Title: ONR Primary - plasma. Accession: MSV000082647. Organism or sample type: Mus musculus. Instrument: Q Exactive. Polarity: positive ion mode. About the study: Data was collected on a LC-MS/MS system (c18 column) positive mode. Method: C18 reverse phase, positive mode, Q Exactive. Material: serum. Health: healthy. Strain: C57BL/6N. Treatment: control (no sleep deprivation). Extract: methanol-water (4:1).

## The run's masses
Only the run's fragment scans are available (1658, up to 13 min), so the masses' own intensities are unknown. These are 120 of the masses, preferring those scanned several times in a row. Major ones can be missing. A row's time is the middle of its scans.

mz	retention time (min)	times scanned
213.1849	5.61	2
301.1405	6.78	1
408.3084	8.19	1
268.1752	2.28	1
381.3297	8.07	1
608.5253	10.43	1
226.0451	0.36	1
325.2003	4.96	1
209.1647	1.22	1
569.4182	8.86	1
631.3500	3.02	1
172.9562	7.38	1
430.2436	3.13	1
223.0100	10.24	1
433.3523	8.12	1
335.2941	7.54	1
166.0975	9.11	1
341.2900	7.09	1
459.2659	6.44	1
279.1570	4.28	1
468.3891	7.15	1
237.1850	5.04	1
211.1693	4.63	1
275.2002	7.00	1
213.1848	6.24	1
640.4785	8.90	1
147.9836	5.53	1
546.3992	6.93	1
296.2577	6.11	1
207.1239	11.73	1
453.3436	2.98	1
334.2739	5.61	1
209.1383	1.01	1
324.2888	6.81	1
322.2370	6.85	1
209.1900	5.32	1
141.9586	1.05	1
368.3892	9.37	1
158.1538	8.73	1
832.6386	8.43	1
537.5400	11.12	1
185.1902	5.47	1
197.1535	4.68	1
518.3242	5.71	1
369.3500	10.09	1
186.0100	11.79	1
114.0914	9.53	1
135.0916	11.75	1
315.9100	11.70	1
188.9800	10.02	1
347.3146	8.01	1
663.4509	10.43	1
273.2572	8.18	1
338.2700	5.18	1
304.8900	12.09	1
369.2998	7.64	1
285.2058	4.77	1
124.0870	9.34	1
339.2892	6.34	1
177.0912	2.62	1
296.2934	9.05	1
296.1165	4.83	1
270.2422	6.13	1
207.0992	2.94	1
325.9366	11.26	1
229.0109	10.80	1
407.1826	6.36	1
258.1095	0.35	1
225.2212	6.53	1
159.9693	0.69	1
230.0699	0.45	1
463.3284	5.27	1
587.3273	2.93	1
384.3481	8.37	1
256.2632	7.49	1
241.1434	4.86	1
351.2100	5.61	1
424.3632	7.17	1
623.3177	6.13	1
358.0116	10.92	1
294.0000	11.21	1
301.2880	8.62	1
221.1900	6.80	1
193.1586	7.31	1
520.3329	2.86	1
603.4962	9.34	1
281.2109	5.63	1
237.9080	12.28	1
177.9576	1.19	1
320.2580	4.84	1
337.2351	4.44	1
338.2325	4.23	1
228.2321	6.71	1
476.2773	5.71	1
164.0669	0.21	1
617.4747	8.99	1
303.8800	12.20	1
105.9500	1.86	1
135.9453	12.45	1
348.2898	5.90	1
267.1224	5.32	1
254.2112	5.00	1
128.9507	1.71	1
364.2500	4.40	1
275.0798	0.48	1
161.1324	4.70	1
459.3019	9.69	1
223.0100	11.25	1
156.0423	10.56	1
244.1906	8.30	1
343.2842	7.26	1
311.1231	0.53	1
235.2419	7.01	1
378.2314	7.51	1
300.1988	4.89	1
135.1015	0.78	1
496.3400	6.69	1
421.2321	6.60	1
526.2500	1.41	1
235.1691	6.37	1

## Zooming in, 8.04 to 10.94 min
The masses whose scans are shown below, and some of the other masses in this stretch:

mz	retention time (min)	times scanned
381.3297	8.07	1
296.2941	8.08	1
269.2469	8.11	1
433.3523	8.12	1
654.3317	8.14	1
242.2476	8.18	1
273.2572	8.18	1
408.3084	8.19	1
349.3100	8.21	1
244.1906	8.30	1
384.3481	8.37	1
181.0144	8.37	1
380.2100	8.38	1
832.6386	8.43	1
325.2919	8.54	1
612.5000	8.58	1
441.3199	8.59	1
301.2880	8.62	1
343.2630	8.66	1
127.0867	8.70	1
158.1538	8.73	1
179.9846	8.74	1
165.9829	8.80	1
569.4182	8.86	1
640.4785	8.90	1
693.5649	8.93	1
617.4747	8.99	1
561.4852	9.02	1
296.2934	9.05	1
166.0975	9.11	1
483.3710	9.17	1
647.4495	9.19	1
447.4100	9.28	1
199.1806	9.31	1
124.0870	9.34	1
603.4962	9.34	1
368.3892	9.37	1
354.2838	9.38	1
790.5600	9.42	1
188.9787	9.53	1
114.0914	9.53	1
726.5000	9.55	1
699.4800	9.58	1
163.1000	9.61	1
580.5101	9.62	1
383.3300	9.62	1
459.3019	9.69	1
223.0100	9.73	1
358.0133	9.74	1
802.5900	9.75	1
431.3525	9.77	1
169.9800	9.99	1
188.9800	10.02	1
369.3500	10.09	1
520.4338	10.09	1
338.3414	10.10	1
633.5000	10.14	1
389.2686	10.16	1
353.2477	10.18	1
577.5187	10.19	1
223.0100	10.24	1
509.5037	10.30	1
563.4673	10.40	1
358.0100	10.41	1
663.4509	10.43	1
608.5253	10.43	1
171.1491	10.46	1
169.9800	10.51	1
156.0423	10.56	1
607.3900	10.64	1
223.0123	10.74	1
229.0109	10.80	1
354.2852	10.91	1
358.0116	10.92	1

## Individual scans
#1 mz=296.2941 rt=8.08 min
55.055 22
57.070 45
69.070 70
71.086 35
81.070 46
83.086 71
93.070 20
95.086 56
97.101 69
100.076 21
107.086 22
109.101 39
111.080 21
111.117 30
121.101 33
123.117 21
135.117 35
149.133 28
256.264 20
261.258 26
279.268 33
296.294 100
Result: Level 3: related to FA 18:1 amide, with +CH2 (+14.0157 Da). 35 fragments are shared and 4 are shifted. Formula C19H37NO, [M+H]+. Suggests one more CH2 (methylated form or homolog).
Fragment ions: 296.294 C19H38NO+ (precursor); 279.268 C19H35O+ (loss of NH3); 261.258 C19H33+ (loss of H2O + NH3); 149.133 C11H17+; 135.117 C10H15+; 123.117 C9H15+ (loss of C10H23NO); 121.101 C9H13+; 111.117 C8H15+ (loss of C11H23NO); 111.080 C7H11O+ (loss of C12H27N); 109.101 C8H13+ (loss of C11H25NO); 107.086 C8H11+; 100.076 C5H10NO+ (loss of C14H28); 97.101 C7H13+ (loss of C12H25NO); 95.086 C7H11+; 93.070 C7H9+; 83.086 C6H11+; 81.070 C6H9+; 71.086 C5H11+; 69.070 C5H9+; 57.070 C4H9+; 55.055 C4H7+

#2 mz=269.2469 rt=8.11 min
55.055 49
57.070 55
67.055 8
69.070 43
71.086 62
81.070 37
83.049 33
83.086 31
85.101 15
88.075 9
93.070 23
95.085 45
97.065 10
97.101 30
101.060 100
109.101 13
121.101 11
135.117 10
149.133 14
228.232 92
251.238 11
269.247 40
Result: Composition C17H33O2+; not identified further. Estimated probability 1.00.
Fragment ions: 269.247 C17H33O2+ (precursor); 251.238 C17H31O+ (loss of H2O); 135.117 C10H15+; 121.101 C9H13+; 109.101 C8H13+ (loss of C9H20O2); 101.060 C5H9O2+ (loss of C12H24); 97.101 C7H13+ (loss of C10H20O2); 97.065 C6H9O+ (loss of C11H24O); 95.085 C7H11+ (loss of C10H22O2); 93.070 C7H9+; 85.101 C6H13+ (loss of C11H20O2); 83.086 C6H11+ (loss of C11H22O2); 83.049 C5H7O+ (loss of C12H26O); 81.070 C6H9+ (loss of C11H24O2); 71.086 C5H11+ (loss of C12H22O2); 69.070 C5H9+; 67.055 C5H7+; 57.070 C4H9+; 55.055 C4H7+

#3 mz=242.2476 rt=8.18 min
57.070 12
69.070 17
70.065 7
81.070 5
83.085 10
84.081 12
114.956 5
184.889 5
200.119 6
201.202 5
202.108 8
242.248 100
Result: Composition C15H32NO+; not identified further. Estimated probability 0.97.
Candidates for C15H31NO [M+H]+, with the chance of each: octapinol, CCCC(CCC)CC1CCN(CCO)CC1, p=22%; CCCCCCCCCC1CC(O)CC(C)N1, p=15%; CCCCCC1CCC(CCC(O)CCC)N1 (in silico), p=3%; not listed, p=60%
Fragment ions: 242.248 C15H32NO+ (precursor); 84.081 C5H10N+ (loss of C10H22O); 83.085 C6H11+ (loss of C9H21NO); 81.070 C6H9+; 70.065 C4H8N+ (loss of C11H24O); 69.070 C5H9+ (loss of C10H23NO); 57.070 C4H9+ (loss of C11H23NO)

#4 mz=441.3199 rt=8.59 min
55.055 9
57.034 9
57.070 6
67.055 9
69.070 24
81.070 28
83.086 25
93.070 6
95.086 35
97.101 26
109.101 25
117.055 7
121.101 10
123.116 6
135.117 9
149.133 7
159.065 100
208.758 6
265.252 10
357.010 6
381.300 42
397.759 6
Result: Likely formula C25H44O6 ([M+H]+, ion C25H45O6+). Estimated probability 0.96.
Fragment ions: 381.300 C23H41O4+ (loss of C2H4O2); 265.252 C18H33O+ (loss of C7H12O5); 159.065 C7H11O4+; 149.133 C11H17+; 135.117 C10H15+; 123.116 C9H15+; 121.101 C9H13+; 117.055 C5H9O3+; 109.101 C8H13+; 97.101 C7H13+; 95.086 C7H11+; 93.070 C7H9+; 83.086 C6H11+; 81.070 C6H9+; 69.070 C5H9+; 67.055 C5H7+; 57.070 C4H9+; 57.034 C3H5O+; 55.055 C4H7+

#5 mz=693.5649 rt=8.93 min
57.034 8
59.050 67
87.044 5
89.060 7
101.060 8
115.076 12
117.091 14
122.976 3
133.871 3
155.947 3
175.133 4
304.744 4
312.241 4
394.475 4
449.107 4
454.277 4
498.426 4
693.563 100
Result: Candidate ion formulas, none certain: C42H77O7+, score 0.76. If right, neutral C42H76O7, [M+H]+. Under C42H77O7+: assigned product ions: 175.133 C9H19O3+, 117.091 C6H13O2+, 115.076 C6H11O2+, 101.060 C5H9O2+, 87.044 C4H7O2+, 59.050 C3H7O+, 57.034 C3H5O+.

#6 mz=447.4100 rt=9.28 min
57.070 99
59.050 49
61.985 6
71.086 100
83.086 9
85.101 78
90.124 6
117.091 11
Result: Low-mass fragments fit 117.091 C6H13O2+, 85.101 C6H13+, 83.086 C6H11+, 71.086 C5H11+, 59.050 C3H7O+, 57.070 C4H9+.

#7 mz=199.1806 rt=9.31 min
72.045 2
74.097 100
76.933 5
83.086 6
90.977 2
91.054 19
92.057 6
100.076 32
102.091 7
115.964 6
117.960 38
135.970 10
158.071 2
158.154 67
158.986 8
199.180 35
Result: Composition C11H23N2O+; not identified further. Estimated probability 0.96. Class: Organic carbonic acids and derivatives.
Fragment ions: 199.180 C11H23N2O+ (precursor); 158.154 C9H20NO+ (loss of C2H3N); 102.091 C5H12NO+ (loss of C6H11N); 100.076 C5H10NO+ (loss of C6H13N); 91.054 C7H7+; 83.086 C6H11+ (loss of C5H12N2O); 74.097 C4H12N+ (loss of C7H11NO)

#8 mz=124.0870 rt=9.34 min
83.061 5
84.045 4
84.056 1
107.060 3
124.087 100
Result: Composition C6H10N3+; not identified further. Estimated probability 1.00. Class: Diazines.
Fragment ions: 124.087 C6H10N3+ (precursor); 107.060 C6H7N2+ (loss of NH3); 84.056 C3H6N3+ (loss of C3H4); 83.061 C4H7N2+ (loss of C2H3N)

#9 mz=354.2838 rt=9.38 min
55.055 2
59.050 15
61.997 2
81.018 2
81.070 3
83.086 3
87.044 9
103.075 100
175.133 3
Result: Likely formula C17H36O6 ([M+NH4]+, ion C17H40NO6+). Estimated probability 0.94.
Candidates for C17H36O6 [M+NH4]+, with the chance of each: CCCCOCCOCCOCOCCOCCOCCCC, p=42%; not listed, p=58%
Fragment ions: 103.075 C5H11O2+; 87.044 C4H7O2+; 59.050 C3H7O+

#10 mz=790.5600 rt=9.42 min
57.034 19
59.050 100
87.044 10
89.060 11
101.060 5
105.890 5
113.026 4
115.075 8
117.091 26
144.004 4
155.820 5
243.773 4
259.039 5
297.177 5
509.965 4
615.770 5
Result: Low-mass fragments fit 117.091 C6H13O2+, 101.060 C5H9O2+, 89.060 C4H9O2+, 87.044 C4H7O2+, 59.050 C3H7O+, 57.034 C3H5O+.

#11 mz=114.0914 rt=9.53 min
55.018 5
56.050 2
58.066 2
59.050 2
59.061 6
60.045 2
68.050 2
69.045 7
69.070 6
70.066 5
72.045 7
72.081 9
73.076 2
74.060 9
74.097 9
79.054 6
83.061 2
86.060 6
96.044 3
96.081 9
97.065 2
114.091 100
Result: Composition C6H12NO+; not identified further. Estimated probability 0.99.
Fragment ions: 114.091 C6H12NO+ (precursor); 97.065 C6H9O+ (loss of NH3); 96.081 C6H10N+ (loss of H2O); 86.060 C4H8NO+ (loss of C2H4); 79.054 C6H7+ (loss of H2O + NH3); 74.060 C3H8NO+ (loss of C3H4); 72.081 C4H10N+ (loss of C2H2O); 72.045 C3H6NO+ (loss of C3H6); 70.066 C4H8N+ (loss of C2H4O); 69.070 C5H9+ (loss of CH3NO); 68.050 C4H6N+ (loss of C2H6O); 60.045 C2H6NO+ (loss of C4H6); 59.050 C3H7O+ (loss of C3H5N); 58.066 C3H8N+ (loss of C3H4O); 56.050 C3H6N+ (loss of C3H6O); 55.018 C3H3O+ (loss of C3H9N)

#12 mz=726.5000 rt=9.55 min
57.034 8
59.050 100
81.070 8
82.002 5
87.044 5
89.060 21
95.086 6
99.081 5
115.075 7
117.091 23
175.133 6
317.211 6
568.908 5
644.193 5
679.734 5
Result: Candidate ion formulas, none certain: C36H72NO13+, score 0.54. If right, neutral C36H68O13, [M+NH4]+. Under C36H72NO13+: assigned product ions: 317.211 C20H29O3+, 175.133 C9H19O3+, 117.091 C6H13O2+, 115.075 C6H11O2+, 99.081 C6H11O+, 95.086 C7H11+, 89.060 C4H9O2+, 87.044 C4H7O2+, 81.070 C6H9+, 59.050 C3H7O+, 57.034 C3H5O+.

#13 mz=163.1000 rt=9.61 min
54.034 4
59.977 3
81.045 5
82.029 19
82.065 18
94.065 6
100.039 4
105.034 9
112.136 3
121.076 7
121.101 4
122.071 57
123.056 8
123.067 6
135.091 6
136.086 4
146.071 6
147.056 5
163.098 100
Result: Composition C8H11N4+; not identified further. Estimated probability 0.91.
Fragment ions: 163.098 C8H11N4+ (precursor); 146.071 C8H8N3+ (loss of NH3); 136.086 C7H10N3+ (loss of HCN); 123.067 C5H7N4+ (loss of C3H4); 122.071 C6H8N3+ (loss of C2H3N); 121.076 C7H9N2+ (loss of CH2N2); 94.065 C6H8N+ (loss of C2H3N3); 82.065 C5H8N+ (loss of C3H3N3); 81.045 C4H5N2+ (loss of C4H6N2); 54.034 C3H4N+ (loss of C5H7N3)

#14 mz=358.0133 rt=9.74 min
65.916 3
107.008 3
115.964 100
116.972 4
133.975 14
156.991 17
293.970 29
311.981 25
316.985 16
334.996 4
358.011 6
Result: Reads as inorganic or metal-containing ion. Estimated probability 0.80.

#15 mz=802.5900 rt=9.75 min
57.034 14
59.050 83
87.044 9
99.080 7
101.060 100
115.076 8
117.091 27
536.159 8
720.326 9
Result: Low-mass fragments fit 117.091 C6H13O2+, 115.076 C6H11O2+, 101.060 C5H9O2+, 87.044 C4H7O2+, 59.050 C3H7O+, 57.034 C3H5O+.

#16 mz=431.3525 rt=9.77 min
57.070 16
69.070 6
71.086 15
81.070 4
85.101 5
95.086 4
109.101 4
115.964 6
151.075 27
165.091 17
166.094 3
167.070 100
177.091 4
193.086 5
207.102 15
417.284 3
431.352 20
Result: Composition C28H47O3+; not identified further. Estimated probability 0.99.
Fragment ions: 431.352 C28H47O3+ (precursor); 207.102 C12H15O3+; 193.086 C11H13O3+; 177.091 C11H13O2+; 167.070 C9H11O3+; 165.091 C10H13O2+; 151.075 C9H11O2+; 109.101 C8H13+; 85.101 C6H13+; 71.086 C5H11+; 69.070 C5H9+; 57.070 C4H9+

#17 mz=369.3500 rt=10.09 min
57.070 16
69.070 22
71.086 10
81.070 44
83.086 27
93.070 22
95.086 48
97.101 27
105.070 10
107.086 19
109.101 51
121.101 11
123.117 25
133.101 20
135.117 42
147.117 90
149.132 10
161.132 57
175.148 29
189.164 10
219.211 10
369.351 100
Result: Composition C27H45+; not identified further. Estimated probability 1.00. Class: Steroids and steroid derivatives.
Fragment ions: 369.351 C27H45+ (precursor); 219.211 C16H27+ (loss of C11H18); 189.164 C14H21+ (loss of C13H24); 175.148 C13H19+ (loss of C14H26); 161.132 C12H17+; 149.132 C11H17+; 147.117 C11H15+; 135.117 C10H15+; 133.101 C10H13+; 123.117 C9H15+; 121.101 C9H13+; 109.101 C8H13+; 107.086 C8H11+; 105.070 C8H9+; 97.101 C7H13+; 95.086 C7H11+; 93.070 C7H9+; 83.086 C6H11+; 81.070 C6H9+; 71.086 C5H11+; 69.070 C5H9+; 57.070 C4H9+

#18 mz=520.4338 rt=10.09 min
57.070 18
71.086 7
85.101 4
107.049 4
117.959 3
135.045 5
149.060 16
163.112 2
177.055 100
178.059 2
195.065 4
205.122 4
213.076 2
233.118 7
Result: Likely formula C32H54O4 ([M+NH4]+, ion C32H58NO4+). Estimated probability 0.94.
Fragment ions: 233.118 C14H17O3+; 177.055 C10H9O3+; 149.060 C9H9O2+; 135.045 C8H7O2+; 71.086 C5H11+; 57.070 C4H9+

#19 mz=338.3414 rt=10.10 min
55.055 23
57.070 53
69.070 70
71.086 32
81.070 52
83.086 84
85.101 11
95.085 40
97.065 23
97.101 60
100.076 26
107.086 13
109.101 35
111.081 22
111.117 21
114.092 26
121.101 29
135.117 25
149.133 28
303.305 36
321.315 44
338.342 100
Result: Lipid FA 22:1 amide (C22H43NO, [M+H]+), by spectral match. Double-bond position and branching are not determined. Belongs to fatty acid amide.
Fragment ions: 338.342 C22H44NO+ (precursor); 321.315 C22H41O+ (loss of NH3); 303.305 C22H39+ (loss of H2O + NH3); 149.133 C11H17+; 135.117 C10H15+; 121.101 C9H13+; 114.092 C6H12NO+; 111.117 C8H15+; 111.081 C7H11O+; 109.101 C8H13+; 107.086 C8H11+; 100.076 C5H10NO+; 97.101 C7H13+; 97.065 C6H9O+; 95.085 C7H11+; 85.101 C6H13+; 83.086 C6H11+; 81.070 C6H9+; 71.086 C5H11+; 69.070 C5H9+; 57.070 C4H9+; 55.055 C4H7+

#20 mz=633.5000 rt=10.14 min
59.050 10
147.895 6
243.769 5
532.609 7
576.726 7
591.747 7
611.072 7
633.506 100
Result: Reads as inorganic or metal-containing ion. Estimated probability 0.65.

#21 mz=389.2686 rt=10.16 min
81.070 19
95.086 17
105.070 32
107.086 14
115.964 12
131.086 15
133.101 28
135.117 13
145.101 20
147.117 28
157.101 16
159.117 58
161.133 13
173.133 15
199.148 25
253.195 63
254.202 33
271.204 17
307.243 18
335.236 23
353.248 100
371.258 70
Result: Composition C24H37O4+; not identified further. Estimated probability 0.98.
Fragment ions: 371.258 C24H35O3+ (loss of H2O); 353.248 C24H33O2+ (loss of 2 H2O); 335.236 C24H31O+ (loss of 3 H2O); 307.243 C23H31+; 271.204 C19H27O+ (loss of C5H10O3); 254.202 C19H26+•; 253.195 C19H25+ (loss of C5H12O4); 199.148 C15H19+ (loss of C9H18O4); 173.133 C13H17+; 161.133 C12H17+; 159.117 C12H15+; 157.101 C12H13+; 147.117 C11H15+; 145.101 C11H13+; 135.117 C10H15+; 133.101 C10H13+; 131.086 C10H11+; 107.086 C8H11+; 105.070 C8H9+; 95.086 C7H11+; 81.070 C6H9+

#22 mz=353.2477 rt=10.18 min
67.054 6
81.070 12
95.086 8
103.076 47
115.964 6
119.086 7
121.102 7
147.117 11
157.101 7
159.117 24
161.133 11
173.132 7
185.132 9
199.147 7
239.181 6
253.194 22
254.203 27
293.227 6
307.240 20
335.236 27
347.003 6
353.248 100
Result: Composition C24H33O2+; not identified further. Estimated probability 0.99. Class: Steroids and steroid derivatives.
Fragment ions: 353.248 C24H33O2+ (precursor); 335.236 C24H31O+ (loss of H2O); 293.227 C22H29+ (loss of C2H4O2); 254.203 C19H26+•; 253.194 C19H25+ (loss of C5H8O2); 239.181 C18H23+ (loss of C6H10O2); 185.132 C14H17+ (loss of C10H16O2); 173.132 C13H17+ (loss of C11H16O2); 161.133 C12H17+ (loss of C12H16O2); 159.117 C12H15+ (loss of C12H18O2); 157.101 C12H13+ (loss of C12H20O2); 147.117 C11H15+; 121.102 C9H13+; 119.086 C9H11+; 103.076 C5H11O2+; 95.086 C7H11+; 81.070 C6H9+; 67.054 C5H7+

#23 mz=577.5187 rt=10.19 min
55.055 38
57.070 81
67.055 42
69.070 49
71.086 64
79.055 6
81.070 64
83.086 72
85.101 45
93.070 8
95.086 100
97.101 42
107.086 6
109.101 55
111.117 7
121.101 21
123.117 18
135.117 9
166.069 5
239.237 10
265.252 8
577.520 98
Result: Tentative composition C37H69O4+.
Fragment ions: 577.520 C37H69O4+ (precursor); 265.252 C18H33O+; 239.237 C16H31O+; 135.117 C10H15+; 123.117 C9H15+; 121.101 C9H13+; 111.117 C8H15+; 109.101 C8H13+; 107.086 C8H11+; 97.101 C7H13+; 95.086 C7H11+; 93.070 C7H9+; 85.101 C6H13+; 83.086 C6H11+; 81.070 C6H9+; 79.055 C6H7+; 71.086 C5H11+; 69.070 C5H9+; 67.055 C5H7+; 57.070 C4H9+; 55.055 C4H7+

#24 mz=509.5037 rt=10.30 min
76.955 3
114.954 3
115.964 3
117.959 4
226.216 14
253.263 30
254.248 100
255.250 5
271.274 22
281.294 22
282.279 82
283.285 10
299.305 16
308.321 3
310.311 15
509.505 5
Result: Likely formula C32H64N2O2 ([M+H]+, ion C32H65N2O2+). Estimated probability 0.94. Class: Fatty Acyls.
Candidates for C32H64N2O2 [M+H]+, with the chance of each: N-[2-(tetradecanoylamino)ethyl]hexadecanamide, CCCCCCCCCCCCCCCC(=O)NCCNC(=O)CCCCCCCCCCCCC, p=50%; not listed, p=50%
Fragment ions: 509.505 C32H65N2O2+ (precursor); 310.311 C20H40NO+ (loss of C12H25NO); 299.305 C18H39N2O+; 282.279 C18H36NO+; 281.294 C18H37N2+; 271.274 C16H35N2O+; 254.248 C16H32NO+; 253.263 C16H33N2+; 226.216 C14H28NO+

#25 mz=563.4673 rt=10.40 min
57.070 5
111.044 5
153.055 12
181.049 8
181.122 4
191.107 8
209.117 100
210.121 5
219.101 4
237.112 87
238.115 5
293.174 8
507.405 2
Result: Composition C35H63O5+; not identified further. Estimated probability 0.98.
Fragment ions: 293.174 C17H25O4+; 237.112 C13H17O4+; 209.117 C12H17O3+; 191.107 C12H15O2+; 181.049 C9H9O4+; 153.055 C8H9O3+; 111.044 C6H7O2+; 57.070 C4H9+

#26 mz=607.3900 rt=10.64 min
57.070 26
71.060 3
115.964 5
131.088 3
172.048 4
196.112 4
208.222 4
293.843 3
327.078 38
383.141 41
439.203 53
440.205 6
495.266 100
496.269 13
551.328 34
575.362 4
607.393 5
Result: Likely formula C38H55O4P ([M+H]+, ion C38H56O4P+). Estimated probability 0.96. Class: Organic phosphoric acids and derivatives.
Candidates for C38H55O4P [M+H]+, with the chance of each: CC(C)(C)c1ccc(OP(=O)(Oc2ccc(C(C)(C)C)cc2C(C)(C)C)Oc2ccc(C(C)(C)C)cc2C(C)(C)C)cc1 (in silico), p=15%; (2-tert-butylphenyl) bis(2,4-ditert-butylphenyl) phosphate, CC(C)(C)c1ccc(OP(=O)(Oc2ccccc2C(C)(C)C)Oc2ccc(C(C)(C)C)cc2C(C)(C)C)c(C(C)(C)C)c1, p=14%; not listed, p=71%
Fragment ions: 607.393 C38H56O4P+ (precursor); 575.362 C37H52O3P+ (loss of CH4O); 551.328 C34H48O4P+ (loss of C4H8); 495.266 C30H40O4P+ (loss of C8H16); 439.203 C26H32O4P+ (loss of C12H24); 383.141 C22H24O4P+; 327.078 C18H16O4P+; 57.070 C4H9+

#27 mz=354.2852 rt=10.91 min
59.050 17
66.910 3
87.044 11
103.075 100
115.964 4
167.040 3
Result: Likely formula C17H36O6 ([M+NH4]+, ion C17H40NO6+). Estimated probability 0.93. Class: Organooxygen compounds.
Candidates for C17H36O6 [M+NH4]+, with the chance of each: CCCCOCCOCCOCOCCOCCOCCCC, p=42%; not listed, p=58%
Fragment ions: 103.075 C5H11O2+; 87.044 C4H7O2+; 59.050 C3H7O+

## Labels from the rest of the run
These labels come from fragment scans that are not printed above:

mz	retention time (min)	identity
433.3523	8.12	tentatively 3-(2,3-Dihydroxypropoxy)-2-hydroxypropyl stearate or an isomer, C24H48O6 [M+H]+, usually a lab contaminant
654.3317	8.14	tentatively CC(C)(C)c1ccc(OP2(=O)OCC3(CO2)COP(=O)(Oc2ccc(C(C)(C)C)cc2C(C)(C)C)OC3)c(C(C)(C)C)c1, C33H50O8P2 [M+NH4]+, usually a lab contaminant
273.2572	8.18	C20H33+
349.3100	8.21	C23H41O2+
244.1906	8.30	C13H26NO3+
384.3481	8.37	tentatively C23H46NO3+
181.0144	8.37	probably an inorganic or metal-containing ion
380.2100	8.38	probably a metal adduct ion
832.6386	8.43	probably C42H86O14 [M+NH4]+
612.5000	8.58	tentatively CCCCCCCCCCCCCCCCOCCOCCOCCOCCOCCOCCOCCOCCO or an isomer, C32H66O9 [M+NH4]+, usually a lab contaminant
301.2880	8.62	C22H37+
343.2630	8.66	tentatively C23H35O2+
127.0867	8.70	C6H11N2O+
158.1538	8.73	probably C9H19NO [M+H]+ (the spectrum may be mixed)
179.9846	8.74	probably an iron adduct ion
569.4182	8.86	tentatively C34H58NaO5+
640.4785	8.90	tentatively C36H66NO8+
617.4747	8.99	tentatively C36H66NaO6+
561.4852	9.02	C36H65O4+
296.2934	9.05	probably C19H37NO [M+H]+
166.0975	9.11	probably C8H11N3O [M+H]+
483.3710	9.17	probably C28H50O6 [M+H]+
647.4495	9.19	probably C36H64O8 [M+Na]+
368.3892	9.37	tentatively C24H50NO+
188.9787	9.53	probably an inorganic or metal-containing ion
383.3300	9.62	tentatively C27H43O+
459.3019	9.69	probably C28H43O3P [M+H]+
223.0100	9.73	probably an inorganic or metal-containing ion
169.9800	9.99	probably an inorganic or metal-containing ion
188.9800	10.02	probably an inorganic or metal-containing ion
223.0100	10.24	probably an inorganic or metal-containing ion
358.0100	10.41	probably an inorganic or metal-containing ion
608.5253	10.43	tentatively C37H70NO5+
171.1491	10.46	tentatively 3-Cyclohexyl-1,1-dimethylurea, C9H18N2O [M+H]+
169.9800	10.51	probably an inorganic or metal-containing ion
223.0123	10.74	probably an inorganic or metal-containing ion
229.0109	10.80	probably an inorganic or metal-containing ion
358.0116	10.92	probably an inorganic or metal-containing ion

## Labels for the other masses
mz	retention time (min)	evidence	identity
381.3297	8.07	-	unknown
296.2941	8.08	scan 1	probably C19H37NO [M+H]+
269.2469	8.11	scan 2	C17H33O2+
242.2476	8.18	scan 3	C15H32NO+
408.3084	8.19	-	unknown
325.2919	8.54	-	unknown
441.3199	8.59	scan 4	probably C25H44O6 [M+H]+
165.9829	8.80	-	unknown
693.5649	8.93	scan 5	unknown
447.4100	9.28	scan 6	unknown
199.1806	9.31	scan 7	C11H23N2O+
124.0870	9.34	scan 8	C6H10N3+
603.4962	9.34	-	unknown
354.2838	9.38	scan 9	probably C17H36O6 [M+NH4]+
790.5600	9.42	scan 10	unknown
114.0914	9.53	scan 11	C6H12NO+
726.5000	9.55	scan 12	unknown
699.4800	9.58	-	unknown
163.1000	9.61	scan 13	C8H11N4+
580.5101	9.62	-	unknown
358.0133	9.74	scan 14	probably an inorganic or metal-containing ion
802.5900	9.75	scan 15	unknown
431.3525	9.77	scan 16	C28H47O3+
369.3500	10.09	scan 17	C27H45+
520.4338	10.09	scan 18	probably C32H54O4 [M+NH4]+
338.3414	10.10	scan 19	putatively FA 22:1 amide, C22H43NO [M+H]+, usually a lab contaminant
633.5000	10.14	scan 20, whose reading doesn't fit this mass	unknown
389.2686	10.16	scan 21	C24H37O4+
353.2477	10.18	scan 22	C24H33O2+
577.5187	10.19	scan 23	tentatively C37H69O4+
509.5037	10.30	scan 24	probably C32H64N2O2 [M+H]+
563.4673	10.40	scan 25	C35H63O5+
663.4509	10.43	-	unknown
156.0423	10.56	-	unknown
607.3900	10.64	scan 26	probably C38H55O4P [M+H]+
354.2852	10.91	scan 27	probably C17H36O6 [M+NH4]+